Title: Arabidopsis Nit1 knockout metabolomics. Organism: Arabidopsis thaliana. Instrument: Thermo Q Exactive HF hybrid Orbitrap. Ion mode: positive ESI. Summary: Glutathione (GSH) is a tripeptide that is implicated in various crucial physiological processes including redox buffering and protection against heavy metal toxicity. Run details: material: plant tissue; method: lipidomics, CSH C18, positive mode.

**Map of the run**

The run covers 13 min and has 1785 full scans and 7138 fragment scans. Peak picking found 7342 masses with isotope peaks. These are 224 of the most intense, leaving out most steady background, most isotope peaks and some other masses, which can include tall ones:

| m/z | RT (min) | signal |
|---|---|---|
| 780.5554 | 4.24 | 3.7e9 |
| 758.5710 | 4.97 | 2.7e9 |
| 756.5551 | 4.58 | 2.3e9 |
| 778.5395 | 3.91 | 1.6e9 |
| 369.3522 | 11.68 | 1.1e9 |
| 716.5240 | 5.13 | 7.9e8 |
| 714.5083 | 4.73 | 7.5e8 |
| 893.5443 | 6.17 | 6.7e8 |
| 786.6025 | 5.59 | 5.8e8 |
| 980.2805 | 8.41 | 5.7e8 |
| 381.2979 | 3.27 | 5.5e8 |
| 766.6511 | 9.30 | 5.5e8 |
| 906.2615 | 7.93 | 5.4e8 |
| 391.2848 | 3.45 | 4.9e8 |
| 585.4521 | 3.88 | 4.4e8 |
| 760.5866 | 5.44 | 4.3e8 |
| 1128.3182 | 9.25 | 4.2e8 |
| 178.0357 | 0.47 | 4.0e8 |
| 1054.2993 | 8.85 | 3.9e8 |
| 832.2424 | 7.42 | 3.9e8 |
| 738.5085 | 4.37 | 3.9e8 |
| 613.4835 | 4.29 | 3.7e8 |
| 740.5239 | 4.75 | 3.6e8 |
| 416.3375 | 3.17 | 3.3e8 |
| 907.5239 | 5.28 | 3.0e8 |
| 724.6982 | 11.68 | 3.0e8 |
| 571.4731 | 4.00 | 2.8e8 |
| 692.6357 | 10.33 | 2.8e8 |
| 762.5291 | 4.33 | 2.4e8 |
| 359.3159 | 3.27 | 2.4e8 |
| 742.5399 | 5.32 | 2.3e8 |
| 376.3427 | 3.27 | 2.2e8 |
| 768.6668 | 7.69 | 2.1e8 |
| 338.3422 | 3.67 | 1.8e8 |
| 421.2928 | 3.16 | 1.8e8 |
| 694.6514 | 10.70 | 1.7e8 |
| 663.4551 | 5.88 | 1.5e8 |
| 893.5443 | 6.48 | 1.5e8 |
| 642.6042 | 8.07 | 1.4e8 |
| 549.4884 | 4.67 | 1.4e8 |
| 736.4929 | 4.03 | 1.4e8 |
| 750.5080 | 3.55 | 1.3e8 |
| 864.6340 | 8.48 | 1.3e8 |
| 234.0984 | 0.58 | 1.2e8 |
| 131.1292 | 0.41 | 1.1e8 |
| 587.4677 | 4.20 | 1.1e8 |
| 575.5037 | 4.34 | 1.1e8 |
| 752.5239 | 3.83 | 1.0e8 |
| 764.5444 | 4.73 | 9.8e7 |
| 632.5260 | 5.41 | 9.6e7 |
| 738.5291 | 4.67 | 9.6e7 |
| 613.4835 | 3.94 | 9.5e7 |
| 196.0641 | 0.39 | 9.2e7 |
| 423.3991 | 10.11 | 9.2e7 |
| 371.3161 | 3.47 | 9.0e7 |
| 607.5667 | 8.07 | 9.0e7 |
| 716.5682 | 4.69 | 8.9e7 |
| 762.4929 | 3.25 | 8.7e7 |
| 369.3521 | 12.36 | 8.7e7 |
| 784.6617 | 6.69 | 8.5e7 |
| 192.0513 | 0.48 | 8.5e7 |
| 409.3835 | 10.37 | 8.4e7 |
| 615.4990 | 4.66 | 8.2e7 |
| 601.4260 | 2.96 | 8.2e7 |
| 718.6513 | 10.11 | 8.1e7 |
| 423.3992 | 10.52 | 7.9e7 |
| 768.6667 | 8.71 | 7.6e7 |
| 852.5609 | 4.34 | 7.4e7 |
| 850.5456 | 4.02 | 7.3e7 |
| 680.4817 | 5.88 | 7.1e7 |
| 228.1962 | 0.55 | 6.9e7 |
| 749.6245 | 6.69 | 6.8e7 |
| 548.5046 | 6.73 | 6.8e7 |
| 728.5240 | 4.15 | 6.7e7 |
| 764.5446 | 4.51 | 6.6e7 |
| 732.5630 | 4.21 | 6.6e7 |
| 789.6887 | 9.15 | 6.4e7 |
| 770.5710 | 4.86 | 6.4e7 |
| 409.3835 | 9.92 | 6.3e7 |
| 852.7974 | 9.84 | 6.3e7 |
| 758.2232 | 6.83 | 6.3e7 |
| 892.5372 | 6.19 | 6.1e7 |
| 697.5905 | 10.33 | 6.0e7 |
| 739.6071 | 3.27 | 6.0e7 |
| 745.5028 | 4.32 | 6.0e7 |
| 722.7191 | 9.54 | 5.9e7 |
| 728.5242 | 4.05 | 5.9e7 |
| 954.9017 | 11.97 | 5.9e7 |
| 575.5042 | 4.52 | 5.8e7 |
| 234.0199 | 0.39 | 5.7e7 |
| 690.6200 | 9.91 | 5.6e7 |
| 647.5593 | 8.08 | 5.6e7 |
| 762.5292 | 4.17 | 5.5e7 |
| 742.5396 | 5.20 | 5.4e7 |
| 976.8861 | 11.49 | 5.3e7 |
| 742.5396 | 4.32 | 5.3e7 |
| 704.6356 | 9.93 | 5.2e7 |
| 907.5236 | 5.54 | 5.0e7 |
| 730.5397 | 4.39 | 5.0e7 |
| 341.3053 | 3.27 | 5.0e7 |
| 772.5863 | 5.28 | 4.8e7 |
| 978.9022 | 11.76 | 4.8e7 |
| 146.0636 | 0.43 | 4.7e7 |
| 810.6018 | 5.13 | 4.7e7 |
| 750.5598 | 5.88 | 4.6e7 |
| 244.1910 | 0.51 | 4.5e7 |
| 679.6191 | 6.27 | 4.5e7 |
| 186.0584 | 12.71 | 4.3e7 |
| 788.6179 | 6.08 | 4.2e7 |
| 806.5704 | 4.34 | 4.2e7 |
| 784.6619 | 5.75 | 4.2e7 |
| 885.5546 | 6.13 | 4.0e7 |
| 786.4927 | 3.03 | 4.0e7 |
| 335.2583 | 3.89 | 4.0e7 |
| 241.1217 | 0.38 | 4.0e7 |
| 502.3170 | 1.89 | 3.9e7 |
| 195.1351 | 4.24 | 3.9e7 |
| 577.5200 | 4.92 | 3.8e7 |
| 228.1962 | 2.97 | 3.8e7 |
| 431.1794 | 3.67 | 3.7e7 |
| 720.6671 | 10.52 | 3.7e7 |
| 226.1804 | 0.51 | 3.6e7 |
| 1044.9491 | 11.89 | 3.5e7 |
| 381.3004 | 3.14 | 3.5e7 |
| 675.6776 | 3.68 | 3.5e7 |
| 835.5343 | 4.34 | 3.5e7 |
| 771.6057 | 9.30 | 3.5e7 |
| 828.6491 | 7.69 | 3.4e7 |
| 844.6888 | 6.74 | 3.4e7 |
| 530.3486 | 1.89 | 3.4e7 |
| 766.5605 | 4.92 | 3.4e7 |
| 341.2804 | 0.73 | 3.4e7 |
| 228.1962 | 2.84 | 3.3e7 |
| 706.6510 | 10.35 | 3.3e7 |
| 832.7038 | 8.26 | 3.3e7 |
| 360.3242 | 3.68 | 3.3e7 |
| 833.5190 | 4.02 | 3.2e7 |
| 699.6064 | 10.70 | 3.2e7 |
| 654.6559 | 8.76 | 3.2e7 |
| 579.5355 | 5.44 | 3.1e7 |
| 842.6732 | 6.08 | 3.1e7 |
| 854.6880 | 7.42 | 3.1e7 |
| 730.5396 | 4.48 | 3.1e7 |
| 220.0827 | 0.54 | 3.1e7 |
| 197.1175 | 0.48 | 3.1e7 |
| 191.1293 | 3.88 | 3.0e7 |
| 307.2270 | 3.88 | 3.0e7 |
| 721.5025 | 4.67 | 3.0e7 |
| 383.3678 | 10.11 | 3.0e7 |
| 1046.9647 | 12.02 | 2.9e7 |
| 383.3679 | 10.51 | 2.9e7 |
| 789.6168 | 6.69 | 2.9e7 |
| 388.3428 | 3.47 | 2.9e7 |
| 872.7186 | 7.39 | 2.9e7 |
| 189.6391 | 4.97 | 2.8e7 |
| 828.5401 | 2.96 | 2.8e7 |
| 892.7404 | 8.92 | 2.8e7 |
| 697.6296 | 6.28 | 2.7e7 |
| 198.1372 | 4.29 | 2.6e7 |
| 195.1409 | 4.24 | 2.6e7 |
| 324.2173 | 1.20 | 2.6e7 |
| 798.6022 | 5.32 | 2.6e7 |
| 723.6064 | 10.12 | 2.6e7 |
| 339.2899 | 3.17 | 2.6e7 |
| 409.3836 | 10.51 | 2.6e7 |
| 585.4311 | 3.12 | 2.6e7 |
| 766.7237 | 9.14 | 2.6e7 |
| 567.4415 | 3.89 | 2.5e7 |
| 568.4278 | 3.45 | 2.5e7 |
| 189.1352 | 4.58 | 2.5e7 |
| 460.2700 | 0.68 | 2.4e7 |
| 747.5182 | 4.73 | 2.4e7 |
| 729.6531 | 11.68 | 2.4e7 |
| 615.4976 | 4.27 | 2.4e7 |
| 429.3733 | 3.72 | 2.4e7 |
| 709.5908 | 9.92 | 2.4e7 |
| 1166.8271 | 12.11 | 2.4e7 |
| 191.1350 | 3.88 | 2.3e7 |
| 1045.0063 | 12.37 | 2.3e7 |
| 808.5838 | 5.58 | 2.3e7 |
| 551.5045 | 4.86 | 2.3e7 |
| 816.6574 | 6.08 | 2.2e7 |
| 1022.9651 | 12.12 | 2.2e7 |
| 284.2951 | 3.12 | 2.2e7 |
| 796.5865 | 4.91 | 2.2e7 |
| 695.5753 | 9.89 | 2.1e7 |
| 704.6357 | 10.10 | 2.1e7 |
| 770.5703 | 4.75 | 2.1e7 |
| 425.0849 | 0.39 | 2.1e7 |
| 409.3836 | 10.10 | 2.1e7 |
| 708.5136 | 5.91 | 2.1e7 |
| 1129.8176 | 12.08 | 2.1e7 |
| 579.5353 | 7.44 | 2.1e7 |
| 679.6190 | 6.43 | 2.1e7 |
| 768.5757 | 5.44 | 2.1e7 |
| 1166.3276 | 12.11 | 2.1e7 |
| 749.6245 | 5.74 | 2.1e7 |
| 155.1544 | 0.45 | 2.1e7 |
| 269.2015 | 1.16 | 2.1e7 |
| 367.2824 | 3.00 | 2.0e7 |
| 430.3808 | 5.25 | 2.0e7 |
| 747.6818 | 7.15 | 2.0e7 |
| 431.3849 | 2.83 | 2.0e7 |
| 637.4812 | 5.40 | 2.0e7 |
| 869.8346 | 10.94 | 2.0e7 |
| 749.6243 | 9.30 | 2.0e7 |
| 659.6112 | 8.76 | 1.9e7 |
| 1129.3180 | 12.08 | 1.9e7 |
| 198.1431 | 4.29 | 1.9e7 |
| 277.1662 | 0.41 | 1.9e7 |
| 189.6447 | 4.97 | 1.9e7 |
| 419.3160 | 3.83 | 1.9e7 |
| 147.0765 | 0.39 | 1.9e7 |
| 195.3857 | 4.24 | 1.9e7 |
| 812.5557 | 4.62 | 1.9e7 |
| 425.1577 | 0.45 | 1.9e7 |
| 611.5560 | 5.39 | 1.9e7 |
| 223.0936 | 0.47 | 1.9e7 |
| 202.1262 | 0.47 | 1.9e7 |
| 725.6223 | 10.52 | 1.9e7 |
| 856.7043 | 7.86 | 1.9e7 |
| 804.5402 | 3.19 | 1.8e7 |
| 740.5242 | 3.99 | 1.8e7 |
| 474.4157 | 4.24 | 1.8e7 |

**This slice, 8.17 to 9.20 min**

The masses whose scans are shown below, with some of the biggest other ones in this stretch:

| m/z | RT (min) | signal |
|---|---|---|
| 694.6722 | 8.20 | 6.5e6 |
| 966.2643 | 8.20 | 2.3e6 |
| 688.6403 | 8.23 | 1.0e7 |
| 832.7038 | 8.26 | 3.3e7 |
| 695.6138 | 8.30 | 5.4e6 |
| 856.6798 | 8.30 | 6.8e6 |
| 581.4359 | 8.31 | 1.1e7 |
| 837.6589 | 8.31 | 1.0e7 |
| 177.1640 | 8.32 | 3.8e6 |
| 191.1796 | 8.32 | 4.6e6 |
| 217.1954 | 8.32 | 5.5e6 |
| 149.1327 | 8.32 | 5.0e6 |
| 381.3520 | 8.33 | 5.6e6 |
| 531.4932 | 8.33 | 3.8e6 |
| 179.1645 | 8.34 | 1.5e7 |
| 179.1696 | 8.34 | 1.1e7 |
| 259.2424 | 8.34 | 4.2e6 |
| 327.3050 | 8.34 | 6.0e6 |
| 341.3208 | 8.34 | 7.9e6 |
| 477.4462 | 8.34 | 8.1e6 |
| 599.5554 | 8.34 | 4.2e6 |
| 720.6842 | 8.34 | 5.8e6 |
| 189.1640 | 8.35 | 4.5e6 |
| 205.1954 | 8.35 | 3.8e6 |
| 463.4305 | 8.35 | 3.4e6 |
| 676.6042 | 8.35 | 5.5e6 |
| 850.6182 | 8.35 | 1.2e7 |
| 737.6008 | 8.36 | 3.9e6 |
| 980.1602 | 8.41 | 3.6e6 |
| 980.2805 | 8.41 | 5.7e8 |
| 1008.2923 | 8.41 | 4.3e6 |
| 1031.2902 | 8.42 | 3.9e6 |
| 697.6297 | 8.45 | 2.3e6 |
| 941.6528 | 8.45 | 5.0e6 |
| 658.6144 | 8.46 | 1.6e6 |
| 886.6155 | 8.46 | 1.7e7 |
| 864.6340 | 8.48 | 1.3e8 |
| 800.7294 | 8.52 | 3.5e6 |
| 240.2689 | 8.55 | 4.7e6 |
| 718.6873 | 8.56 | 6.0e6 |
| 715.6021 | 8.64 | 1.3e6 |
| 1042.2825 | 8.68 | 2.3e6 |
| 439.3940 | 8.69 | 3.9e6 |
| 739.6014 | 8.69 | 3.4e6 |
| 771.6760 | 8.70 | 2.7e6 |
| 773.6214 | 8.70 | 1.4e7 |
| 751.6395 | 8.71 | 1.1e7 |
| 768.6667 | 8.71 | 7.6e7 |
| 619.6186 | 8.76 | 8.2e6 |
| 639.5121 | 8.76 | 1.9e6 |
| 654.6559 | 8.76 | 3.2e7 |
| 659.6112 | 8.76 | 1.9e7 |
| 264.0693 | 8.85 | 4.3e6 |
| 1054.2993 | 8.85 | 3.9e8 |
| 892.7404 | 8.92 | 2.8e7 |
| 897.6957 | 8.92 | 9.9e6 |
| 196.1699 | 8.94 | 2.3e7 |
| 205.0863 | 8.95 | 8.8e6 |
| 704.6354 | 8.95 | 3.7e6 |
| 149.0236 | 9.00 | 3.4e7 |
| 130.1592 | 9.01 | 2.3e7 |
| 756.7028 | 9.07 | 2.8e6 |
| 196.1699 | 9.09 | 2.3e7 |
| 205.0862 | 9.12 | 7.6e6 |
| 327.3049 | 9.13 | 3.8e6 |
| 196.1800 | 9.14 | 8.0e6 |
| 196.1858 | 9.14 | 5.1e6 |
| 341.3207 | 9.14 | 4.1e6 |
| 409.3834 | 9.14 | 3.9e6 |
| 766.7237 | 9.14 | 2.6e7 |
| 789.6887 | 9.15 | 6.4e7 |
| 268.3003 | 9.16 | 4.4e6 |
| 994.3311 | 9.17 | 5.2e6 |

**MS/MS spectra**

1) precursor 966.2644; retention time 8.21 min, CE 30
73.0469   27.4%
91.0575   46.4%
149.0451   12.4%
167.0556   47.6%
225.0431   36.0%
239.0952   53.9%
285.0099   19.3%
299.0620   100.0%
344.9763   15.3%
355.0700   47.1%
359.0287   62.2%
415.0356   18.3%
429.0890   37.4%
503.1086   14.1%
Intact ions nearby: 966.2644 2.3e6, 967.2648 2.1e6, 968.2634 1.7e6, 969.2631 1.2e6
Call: Likely siloxane background ion.

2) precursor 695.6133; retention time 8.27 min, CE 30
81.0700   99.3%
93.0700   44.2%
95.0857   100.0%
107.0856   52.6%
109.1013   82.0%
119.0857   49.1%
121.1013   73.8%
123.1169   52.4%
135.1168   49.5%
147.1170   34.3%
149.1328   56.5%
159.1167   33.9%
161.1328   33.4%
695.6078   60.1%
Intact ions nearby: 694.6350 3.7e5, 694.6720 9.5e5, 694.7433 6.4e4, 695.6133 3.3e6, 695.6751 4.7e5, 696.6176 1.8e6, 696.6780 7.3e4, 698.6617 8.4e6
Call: Formula candidates: C50H79O+, score 0.76; C42H83N2O3S+, score 0.09. If right, neutral C50H78O, [M+H]+. Assuming C50H79O+: fragments: 161.1328 C12H17+, 159.1167 C12H15+, 149.1328 C11H17+, 147.1170 C11H15+, 135.1168 C10H15+, 123.1169 C9H15+, 119.0857 C9H11+, 109.1013 C8H13+, 107.0856 C8H11+, 95.0857 C7H11+, 93.0700 C7H9+, 81.0700 C6H9+.

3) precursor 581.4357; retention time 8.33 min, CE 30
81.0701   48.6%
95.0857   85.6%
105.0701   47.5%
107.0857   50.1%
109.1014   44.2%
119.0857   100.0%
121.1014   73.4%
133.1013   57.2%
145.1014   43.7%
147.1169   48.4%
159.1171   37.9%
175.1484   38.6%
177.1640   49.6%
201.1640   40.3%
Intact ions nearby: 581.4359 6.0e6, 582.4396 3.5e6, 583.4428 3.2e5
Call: Ion C41H57O2+, likely [M+H]+ of C41H56O2; structure open.
Peak formulas, by exact mass:
81.0701 = C6H9+
95.0857 = C7H11+
105.0701 = C8H9+
107.0857 = C8H11+
109.1014 = C8H13+
119.0857 = C9H11+
133.1013 = C10H13+
145.1014 = C11H13+
147.1169 = C11H15+
159.1171 = C12H15+
175.1484 = C13H19+
177.1640 = C13H21+
201.1640 = C15H21+

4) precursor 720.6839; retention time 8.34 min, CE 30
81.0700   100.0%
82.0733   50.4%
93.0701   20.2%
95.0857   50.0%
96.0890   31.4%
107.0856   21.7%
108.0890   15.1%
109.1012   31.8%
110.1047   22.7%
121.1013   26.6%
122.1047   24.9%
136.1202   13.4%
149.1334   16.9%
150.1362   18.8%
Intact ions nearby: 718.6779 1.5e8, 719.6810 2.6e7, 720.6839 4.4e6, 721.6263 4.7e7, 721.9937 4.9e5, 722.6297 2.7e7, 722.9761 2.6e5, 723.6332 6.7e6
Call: Low-mass fragments fit 109.1012 C8H13+, 107.0856 C8H11+, 95.0857 C7H11+, 93.0701 C7H9+, 81.0700 C6H9+.

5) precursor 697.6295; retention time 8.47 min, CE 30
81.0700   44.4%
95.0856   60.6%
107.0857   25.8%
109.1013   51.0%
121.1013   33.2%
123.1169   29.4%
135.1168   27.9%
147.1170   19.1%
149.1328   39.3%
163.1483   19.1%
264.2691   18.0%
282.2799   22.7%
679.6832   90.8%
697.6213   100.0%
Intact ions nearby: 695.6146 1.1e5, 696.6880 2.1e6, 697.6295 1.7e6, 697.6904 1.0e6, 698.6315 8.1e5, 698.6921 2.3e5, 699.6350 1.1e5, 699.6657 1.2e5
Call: Low-mass fragments fit 163.1483 C12H19+, 149.1328 C11H17+, 147.1170 C11H15+, 135.1168 C10H15+, 123.1169 C9H15+, 109.1013 C8H13+, 107.0857 C8H11+, 95.0856 C7H11+, 81.0700 C6H9+.

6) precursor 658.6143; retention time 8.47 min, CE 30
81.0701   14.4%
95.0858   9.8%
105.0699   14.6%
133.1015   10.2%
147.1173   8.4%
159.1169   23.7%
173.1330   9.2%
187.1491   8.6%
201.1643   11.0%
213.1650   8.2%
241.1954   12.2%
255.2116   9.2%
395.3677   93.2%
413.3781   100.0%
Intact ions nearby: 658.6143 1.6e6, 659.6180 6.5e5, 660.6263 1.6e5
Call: Formula candidates: C43H80NO3+, score 0.82. Assuming C43H80NO3+: assigned product ions: 413.3781 C29H49O+, 255.2116 C19H27+, 241.1954 C18H25+, 213.1650 C16H21+, 201.1643 C15H21+, 187.1491 C14H19+, 173.1330 C13H17+, 159.1169 C12H15+, 147.1173 C11H15+, 133.1015 C10H13+, 105.0699 C8H9+, 95.0858 C7H11+, 81.0701 C6H9+.

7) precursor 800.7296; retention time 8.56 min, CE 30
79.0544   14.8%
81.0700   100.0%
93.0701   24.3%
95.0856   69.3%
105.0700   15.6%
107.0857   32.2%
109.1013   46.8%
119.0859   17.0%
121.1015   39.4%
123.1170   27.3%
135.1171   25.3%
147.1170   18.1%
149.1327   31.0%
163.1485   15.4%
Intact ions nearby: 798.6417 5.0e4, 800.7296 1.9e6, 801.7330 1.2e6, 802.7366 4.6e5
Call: Ion formula probably C55H94NO2+.
Peak formulas, by exact mass:
79.0544 = C6H7+
81.0700 = C6H9+
93.0701 = C7H9+
95.0856 = C7H11+
105.0700 = C8H9+
107.0857 = C8H11+
109.1013 = C8H13+
119.0859 = C9H11+
123.1170 = C9H15+
135.1171 = C10H15+
147.1170 = C11H15+
149.1327 = C11H17+
163.1485 = C12H19+

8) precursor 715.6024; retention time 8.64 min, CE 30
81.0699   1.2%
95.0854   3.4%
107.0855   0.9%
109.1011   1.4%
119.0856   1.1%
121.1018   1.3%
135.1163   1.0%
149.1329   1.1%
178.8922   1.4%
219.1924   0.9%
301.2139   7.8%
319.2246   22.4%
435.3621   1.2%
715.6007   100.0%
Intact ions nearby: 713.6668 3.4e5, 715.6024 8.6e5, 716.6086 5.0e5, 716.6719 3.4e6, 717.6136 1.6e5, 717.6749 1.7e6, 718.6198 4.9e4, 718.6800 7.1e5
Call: Ion C47H80NaO3+, likely [M+Na]+ of C47H80O3; structure open. Another ion of the same compound would help confirm this.
Peak formulas, by exact mass:
81.0699 = C6H9+
95.0854 = C7H11+
107.0855 = C8H11+
109.1011 = C8H13+
119.0856 = C9H11+
135.1163 = C10H15+
149.1329 = C11H17+
301.2139 = C18H30NaO2+
319.2246 = C18H32NaO3+
435.3621 = C31H47O+
715.6007 = precursor

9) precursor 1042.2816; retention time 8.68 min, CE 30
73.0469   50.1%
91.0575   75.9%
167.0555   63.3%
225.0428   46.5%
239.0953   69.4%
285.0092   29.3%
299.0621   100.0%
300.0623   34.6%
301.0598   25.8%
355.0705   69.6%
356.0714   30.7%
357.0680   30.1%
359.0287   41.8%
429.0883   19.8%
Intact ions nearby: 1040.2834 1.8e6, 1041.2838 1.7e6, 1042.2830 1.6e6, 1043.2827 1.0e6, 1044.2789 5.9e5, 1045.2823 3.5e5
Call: Likely siloxane background ion.

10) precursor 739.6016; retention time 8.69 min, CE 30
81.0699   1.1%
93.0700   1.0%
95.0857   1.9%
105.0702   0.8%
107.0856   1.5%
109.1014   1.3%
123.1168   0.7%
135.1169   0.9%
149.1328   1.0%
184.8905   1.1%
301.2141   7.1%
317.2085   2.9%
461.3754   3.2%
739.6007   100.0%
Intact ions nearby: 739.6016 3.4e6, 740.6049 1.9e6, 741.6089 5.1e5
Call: Ion C49H80NaO3+, likely [M+Na]+ of C49H80O3; structure open. Another ion of the same compound would help confirm this.
Peak formulas, by exact mass:
81.0699 = C6H9+
93.0700 = C7H9+
95.0857 = C7H11+
105.0702 = C8H9+
107.0856 = C8H11+
109.1014 = C8H13+
123.1168 = C9H15+
135.1169 = C10H15+
149.1328 = C11H17+
301.2141 = C18H30NaO2+
317.2085 = C18H30NaO3+
461.3754 = C31H50NaO+
739.6007 = precursor

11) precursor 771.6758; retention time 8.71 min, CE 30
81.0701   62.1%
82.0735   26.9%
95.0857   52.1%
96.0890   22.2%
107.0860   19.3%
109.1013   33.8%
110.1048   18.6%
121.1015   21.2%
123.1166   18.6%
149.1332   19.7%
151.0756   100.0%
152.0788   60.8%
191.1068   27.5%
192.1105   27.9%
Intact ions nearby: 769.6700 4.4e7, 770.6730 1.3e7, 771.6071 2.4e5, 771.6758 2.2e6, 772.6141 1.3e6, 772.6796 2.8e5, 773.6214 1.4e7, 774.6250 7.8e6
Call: Low-mass fragments fit 151.0756 C9H11O2+, 123.1166 C9H15+, 109.1013 C8H13+, 107.0860 C8H11+, 95.0857 C7H11+, 81.0701 C6H9+.

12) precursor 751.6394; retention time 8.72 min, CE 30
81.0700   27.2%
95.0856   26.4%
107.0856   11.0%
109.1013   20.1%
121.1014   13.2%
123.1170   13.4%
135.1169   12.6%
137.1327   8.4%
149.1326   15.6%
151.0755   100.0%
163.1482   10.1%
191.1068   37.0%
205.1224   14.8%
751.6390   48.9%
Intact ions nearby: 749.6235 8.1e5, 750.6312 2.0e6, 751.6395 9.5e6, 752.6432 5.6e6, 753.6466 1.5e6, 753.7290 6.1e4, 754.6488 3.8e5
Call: Ion formula probably C53H83O2+. Class: Prenol lipids.
Peak formulas, by exact mass:
81.0700 = C6H9+
95.0856 = C7H11+
107.0856 = C8H11+
109.1013 = C8H13+
123.1170 = C9H15+
135.1169 = C10H15+
137.1327 = C10H17+
149.1326 = C11H17+
151.0755 = C9H11O2+
163.1482 = C12H19+
191.1068 = C12H15O2+
205.1224 = C13H17O2+
751.6390 = precursor
Structure candidates for C53H82O2 [M+H]+, most likely first:
plastochromanol 8, CC(C)=CCCC(C)=CCCC(C)=CCCC(C)=CCCC(C)=CCCC(C)=CCCC(C)=CCCC(C)=CCCC1(C)CCc2cc(O)c(C)c(C)c2O1: 0.08
plastoquinol-9, CC(C)=CCCC(C)=CCCC(C)=CCCC(C)=CCCC(C)=CCCC(C)=CCCC(C)=CCCC(C)=CCCC(C)=CCc1cc(O)c(C)c(C)c1O: 0.08
none of these: 0.84

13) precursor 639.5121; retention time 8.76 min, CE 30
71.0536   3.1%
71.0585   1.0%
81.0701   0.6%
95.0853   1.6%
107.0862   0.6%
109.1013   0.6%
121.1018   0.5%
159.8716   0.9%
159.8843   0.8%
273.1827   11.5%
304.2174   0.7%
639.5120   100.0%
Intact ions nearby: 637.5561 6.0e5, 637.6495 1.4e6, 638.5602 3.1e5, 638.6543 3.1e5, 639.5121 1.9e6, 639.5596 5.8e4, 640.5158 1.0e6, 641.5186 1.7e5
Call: Low-mass fragments fit 109.1013 C8H13+, 95.0853 C7H11+, 81.0701 C6H9+.

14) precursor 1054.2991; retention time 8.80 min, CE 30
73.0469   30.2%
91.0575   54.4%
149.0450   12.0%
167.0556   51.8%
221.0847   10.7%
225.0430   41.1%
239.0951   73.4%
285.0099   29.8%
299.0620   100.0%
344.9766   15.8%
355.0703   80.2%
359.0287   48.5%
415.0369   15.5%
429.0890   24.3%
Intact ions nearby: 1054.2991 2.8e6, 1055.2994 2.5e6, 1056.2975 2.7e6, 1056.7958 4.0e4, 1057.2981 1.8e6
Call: Likely siloxane background ion.

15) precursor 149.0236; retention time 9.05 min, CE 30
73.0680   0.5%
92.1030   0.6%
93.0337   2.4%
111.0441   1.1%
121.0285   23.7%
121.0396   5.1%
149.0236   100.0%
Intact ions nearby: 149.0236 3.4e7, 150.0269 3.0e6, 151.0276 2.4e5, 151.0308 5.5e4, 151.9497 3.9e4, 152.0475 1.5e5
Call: Composition C8H5O3+; not identified further.
Peak formulas, by exact mass:
93.0337 = C6H5O+
121.0285 = C7H5O2+
149.0236 = precursor

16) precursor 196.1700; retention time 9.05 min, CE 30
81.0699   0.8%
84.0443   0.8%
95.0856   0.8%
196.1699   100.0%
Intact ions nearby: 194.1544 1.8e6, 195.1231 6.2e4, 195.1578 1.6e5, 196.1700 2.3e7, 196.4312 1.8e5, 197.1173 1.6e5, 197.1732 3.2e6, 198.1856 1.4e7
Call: Composition C12H22NO+; not identified further.
Peak formulas, by exact mass:
81.0699 = C6H9+
84.0443 = C4H6NO+
95.0856 = C7H11+
196.1699 = precursor

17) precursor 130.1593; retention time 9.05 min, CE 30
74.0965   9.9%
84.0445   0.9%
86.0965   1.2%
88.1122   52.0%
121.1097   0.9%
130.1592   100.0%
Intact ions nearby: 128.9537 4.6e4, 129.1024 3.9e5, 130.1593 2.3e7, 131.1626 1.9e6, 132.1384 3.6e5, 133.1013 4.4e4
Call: Composition C8H20N+; not identified further. Class: Organonitrogen compounds.
Peak formulas, by exact mass:
74.0965 = C4H12N+
88.1122 = C5H14N+
130.1592 = precursor

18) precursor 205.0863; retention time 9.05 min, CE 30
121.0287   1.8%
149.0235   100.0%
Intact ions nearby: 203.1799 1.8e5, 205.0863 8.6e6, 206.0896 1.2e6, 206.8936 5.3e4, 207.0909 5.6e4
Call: Composition C12H13O3+; not identified further.
Peak formulas, by exact mass:
149.0235 = C8H5O3+

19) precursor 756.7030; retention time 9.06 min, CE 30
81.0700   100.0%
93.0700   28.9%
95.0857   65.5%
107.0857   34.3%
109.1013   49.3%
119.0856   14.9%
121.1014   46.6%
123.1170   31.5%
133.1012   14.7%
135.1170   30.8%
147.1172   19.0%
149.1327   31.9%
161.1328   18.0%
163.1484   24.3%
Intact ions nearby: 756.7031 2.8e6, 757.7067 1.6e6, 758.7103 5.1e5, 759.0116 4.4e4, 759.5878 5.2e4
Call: Formula candidates: C53H90NO+, score 0.88. If right, neutral C53H86O, [M+NH4]+. Assuming C53H90NO+: fragment formulas: 163.1484 C12H19+, 161.1328 C12H17+, 149.1327 C11H17+, 147.1172 C11H15+, 135.1170 C10H15+, 133.1012 C10H13+, 123.1170 C9H15+, 119.0856 C9H11+, 109.1013 C8H13+, 107.0857 C8H11+, 95.0857 C7H11+, 93.0700 C7H9+, 81.0700 C6H9+.

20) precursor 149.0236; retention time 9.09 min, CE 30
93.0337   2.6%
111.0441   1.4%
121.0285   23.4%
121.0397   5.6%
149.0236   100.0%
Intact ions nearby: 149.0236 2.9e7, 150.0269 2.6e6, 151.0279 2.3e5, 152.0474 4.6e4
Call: Composition C8H5O3+; not identified further.
Peak formulas, by exact mass:
93.0337 = C6H5O+
121.0285 = C7H5O2+
149.0236 = precursor

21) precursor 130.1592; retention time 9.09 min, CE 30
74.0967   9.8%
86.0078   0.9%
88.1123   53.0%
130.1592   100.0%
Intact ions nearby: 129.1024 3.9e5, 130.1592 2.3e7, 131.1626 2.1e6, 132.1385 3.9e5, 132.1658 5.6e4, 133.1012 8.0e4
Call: Composition C8H20N+; not identified further. Class: Organonitrogen compounds.
Peak formulas, by exact mass:
74.0967 = C4H12N+
88.1123 = C5H14N+
130.1592 = precursor

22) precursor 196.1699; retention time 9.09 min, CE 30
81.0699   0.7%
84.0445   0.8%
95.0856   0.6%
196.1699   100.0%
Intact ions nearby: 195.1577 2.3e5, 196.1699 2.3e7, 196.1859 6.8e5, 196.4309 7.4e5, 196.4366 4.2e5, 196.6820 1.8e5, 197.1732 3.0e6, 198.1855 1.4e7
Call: Composition C12H22NO+; not identified further.
Peak formulas, by exact mass:
81.0699 = C6H9+
84.0445 = C4H6NO+
95.0856 = C7H11+
196.1699 = precursor

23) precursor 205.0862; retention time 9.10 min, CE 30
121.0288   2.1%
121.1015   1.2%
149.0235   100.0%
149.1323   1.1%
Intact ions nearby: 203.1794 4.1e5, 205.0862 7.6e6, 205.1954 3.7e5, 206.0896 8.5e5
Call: Composition C12H13O3+; not identified further.
Peak formulas, by exact mass:
149.0235 = C8H5O3+
Structure candidates for C12H14O4 [M+H-H2O]+, most likely first:
Diethyl phthalate, CCOC(=O)c1ccccc1C(=O)OCC: 0.17
none of these: 0.83

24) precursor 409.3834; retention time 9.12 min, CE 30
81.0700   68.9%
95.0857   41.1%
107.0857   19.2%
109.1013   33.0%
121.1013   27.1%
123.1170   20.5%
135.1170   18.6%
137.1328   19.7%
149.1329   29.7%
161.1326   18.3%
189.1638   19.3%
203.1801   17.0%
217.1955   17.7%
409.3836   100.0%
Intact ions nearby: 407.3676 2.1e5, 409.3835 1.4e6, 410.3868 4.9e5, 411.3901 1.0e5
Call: Composition C30H49+; not identified further.
Peak formulas, by exact mass:
81.0700 = C6H9+
95.0857 = C7H11+
107.0857 = C8H11+
109.1013 = C8H13+
123.1170 = C9H15+
135.1170 = C10H15+
137.1328 = C10H17+
149.1329 = C11H17+
161.1326 = C12H17+
189.1638 = C14H21+
203.1801 = C15H23+
217.1955 = C16H25+
409.3836 = precursor

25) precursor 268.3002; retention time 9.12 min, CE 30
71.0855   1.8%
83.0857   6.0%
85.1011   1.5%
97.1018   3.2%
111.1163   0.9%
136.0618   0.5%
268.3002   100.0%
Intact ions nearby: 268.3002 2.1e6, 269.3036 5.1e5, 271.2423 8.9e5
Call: Composition C18H38N+; not identified further.
Peak formulas, by exact mass:
71.0855 = C5H11+
83.0857 = C6H11+
85.1011 = C6H13+
97.1018 = C7H13+
111.1163 = C8H15+
268.3002 = precursor

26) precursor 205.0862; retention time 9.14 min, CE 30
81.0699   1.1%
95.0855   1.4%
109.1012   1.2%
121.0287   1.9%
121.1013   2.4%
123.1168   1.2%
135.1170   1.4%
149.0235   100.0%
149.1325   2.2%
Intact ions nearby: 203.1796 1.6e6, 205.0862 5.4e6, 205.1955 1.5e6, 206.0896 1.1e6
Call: Composition C12H13O3+; not identified further. Class: Benzene and substituted derivatives.
Peak formulas, by exact mass:
149.0235 = C8H5O3+

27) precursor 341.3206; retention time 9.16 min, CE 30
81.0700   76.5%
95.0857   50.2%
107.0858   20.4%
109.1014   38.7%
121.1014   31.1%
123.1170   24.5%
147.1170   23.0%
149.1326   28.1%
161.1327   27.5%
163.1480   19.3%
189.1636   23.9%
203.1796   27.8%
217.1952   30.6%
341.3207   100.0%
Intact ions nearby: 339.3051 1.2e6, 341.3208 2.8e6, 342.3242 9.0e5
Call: Composition C25H41+; not identified further.
Peak formulas, by exact mass:
81.0700 = C6H9+
95.0857 = C7H11+
107.0858 = C8H11+
109.1014 = C8H13+
123.1170 = C9H15+
147.1170 = C11H15+
149.1326 = C11H17+
161.1327 = C12H17+
163.1480 = C12H19+
189.1636 = C14H21+
203.1796 = C15H23+
217.1952 = C16H25+
341.3207 = precursor

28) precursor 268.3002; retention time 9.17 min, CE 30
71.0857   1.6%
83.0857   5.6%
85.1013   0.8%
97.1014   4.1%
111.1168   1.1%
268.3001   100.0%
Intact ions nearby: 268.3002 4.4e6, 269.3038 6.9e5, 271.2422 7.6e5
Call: Composition C18H38N+; not identified further.
Peak formulas, by exact mass:
71.0857 = C5H11+
83.0857 = C6H11+
85.1013 = C6H13+
97.1014 = C7H13+
111.1168 = C8H15+
268.3001 = precursor

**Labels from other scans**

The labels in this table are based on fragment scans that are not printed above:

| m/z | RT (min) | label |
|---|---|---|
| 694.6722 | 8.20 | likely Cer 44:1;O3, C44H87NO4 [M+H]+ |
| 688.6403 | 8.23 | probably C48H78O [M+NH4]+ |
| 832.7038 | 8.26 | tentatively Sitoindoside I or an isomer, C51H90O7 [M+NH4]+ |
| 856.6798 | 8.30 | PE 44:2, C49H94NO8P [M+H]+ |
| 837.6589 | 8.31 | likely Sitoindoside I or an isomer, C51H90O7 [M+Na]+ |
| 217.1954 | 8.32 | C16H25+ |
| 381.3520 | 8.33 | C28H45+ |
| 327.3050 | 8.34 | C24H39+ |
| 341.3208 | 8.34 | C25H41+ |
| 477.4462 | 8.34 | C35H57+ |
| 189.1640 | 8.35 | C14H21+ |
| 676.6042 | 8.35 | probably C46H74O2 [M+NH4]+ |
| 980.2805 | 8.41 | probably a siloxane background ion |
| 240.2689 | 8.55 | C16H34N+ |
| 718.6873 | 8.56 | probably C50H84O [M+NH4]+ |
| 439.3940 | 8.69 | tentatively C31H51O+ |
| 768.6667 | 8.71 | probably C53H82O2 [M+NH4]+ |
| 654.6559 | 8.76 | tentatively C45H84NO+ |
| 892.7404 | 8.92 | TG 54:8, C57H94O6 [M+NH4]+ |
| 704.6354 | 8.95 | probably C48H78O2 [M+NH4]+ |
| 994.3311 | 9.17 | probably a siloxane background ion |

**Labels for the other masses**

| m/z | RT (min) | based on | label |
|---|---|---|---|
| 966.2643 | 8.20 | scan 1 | probably a siloxane background ion |
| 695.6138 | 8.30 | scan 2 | unknown |
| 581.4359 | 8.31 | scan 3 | probably C41H56O2 [M+H]+ |
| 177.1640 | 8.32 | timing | probably an in-source fragment of the molecule that gives 581.4359 (C41H56O2) |
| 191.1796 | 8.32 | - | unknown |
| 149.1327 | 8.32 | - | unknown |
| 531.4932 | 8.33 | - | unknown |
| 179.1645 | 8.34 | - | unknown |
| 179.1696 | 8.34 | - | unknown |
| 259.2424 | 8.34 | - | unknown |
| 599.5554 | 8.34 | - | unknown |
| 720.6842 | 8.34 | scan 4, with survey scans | probably an isotope peak of 716.6721 |
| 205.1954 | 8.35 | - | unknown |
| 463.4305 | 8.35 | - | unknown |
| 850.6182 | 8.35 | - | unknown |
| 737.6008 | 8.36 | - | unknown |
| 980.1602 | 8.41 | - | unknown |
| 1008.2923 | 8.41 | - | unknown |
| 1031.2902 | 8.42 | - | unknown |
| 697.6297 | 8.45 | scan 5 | unknown |
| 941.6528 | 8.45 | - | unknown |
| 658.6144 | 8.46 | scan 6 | unknown |
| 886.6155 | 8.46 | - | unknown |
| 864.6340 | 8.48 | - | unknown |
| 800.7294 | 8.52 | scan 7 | tentatively C55H94NO2+ |
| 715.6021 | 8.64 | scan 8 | probably C47H80O3 [M+Na]+ |
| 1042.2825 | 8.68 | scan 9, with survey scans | probably an isotope peak of 1040.2832 |
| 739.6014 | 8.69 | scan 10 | probably C49H80O3 [M+Na]+ |
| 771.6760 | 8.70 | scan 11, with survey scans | probably an isotope peak of 768.6667 |
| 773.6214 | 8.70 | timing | probably [M+Na]+ of the molecule that gives 768.6667 (C53H82O2) |
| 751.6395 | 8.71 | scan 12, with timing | probably [M+H]+ of the molecule that gives 768.6667 (C53H82O2) |
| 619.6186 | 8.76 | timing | probably [M+H-H2O]+ of the molecule that gives 654.6559 (tentatively C45H80O) |
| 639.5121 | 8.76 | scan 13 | unknown |
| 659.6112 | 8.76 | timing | probably [M+Na]+ of the molecule that gives 654.6559 (tentatively C45H80O) |
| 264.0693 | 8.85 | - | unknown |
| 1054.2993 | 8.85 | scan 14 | probably a siloxane background ion |
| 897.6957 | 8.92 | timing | probably [M+Na]+ of the molecule that gives 892.7404 (TG 54:8) |
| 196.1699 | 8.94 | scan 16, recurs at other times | C12H22NO+ (perhaps background, or a peak's tail) |
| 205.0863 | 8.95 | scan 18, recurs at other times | C12H13O3+ (perhaps background, or a peak's tail) |
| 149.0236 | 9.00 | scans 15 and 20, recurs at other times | C8H5O3+ (perhaps background, or a peak's tail) |
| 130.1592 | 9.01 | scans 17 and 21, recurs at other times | C8H20N+ (perhaps background, or a peak's tail) |
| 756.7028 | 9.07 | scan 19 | unknown |
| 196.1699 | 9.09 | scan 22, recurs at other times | C12H22NO+ (perhaps background, or a peak's tail) |
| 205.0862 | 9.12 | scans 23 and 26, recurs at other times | C12H13O3+ (perhaps background, or a peak's tail) |
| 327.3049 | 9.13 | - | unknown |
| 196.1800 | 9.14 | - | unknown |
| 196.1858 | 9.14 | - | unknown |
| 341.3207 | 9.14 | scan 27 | C25H41+ |
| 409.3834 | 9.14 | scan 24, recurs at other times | C30H49+ (perhaps background, or a peak's tail) |
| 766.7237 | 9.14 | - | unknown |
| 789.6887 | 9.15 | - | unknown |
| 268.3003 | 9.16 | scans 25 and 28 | C18H38N+ |

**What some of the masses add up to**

- At 8.31 min, 2 masses probably come from one molecule, C41H56O2: 581.4359 [M+H]+ and 177.1640 fragment.
- At 8.71 min, 3 masses probably come from one molecule, C53H82O2: 768.6667 [M+NH4]+, 751.6395 [M+H]+ and 773.6214 [M+Na]+.
- At 8.76 min, 3 masses probably come from one molecule, C45H80O: 654.6559 [M+NH4]+, 659.6112 [M+Na]+ and 619.6186 [M+H-H2O]+.
- At 8.92 min, 2 masses probably come from one molecule, TG 54:8 (C57H94O6): 892.7404 [M+NH4]+ and 897.6957 [M+Na]+.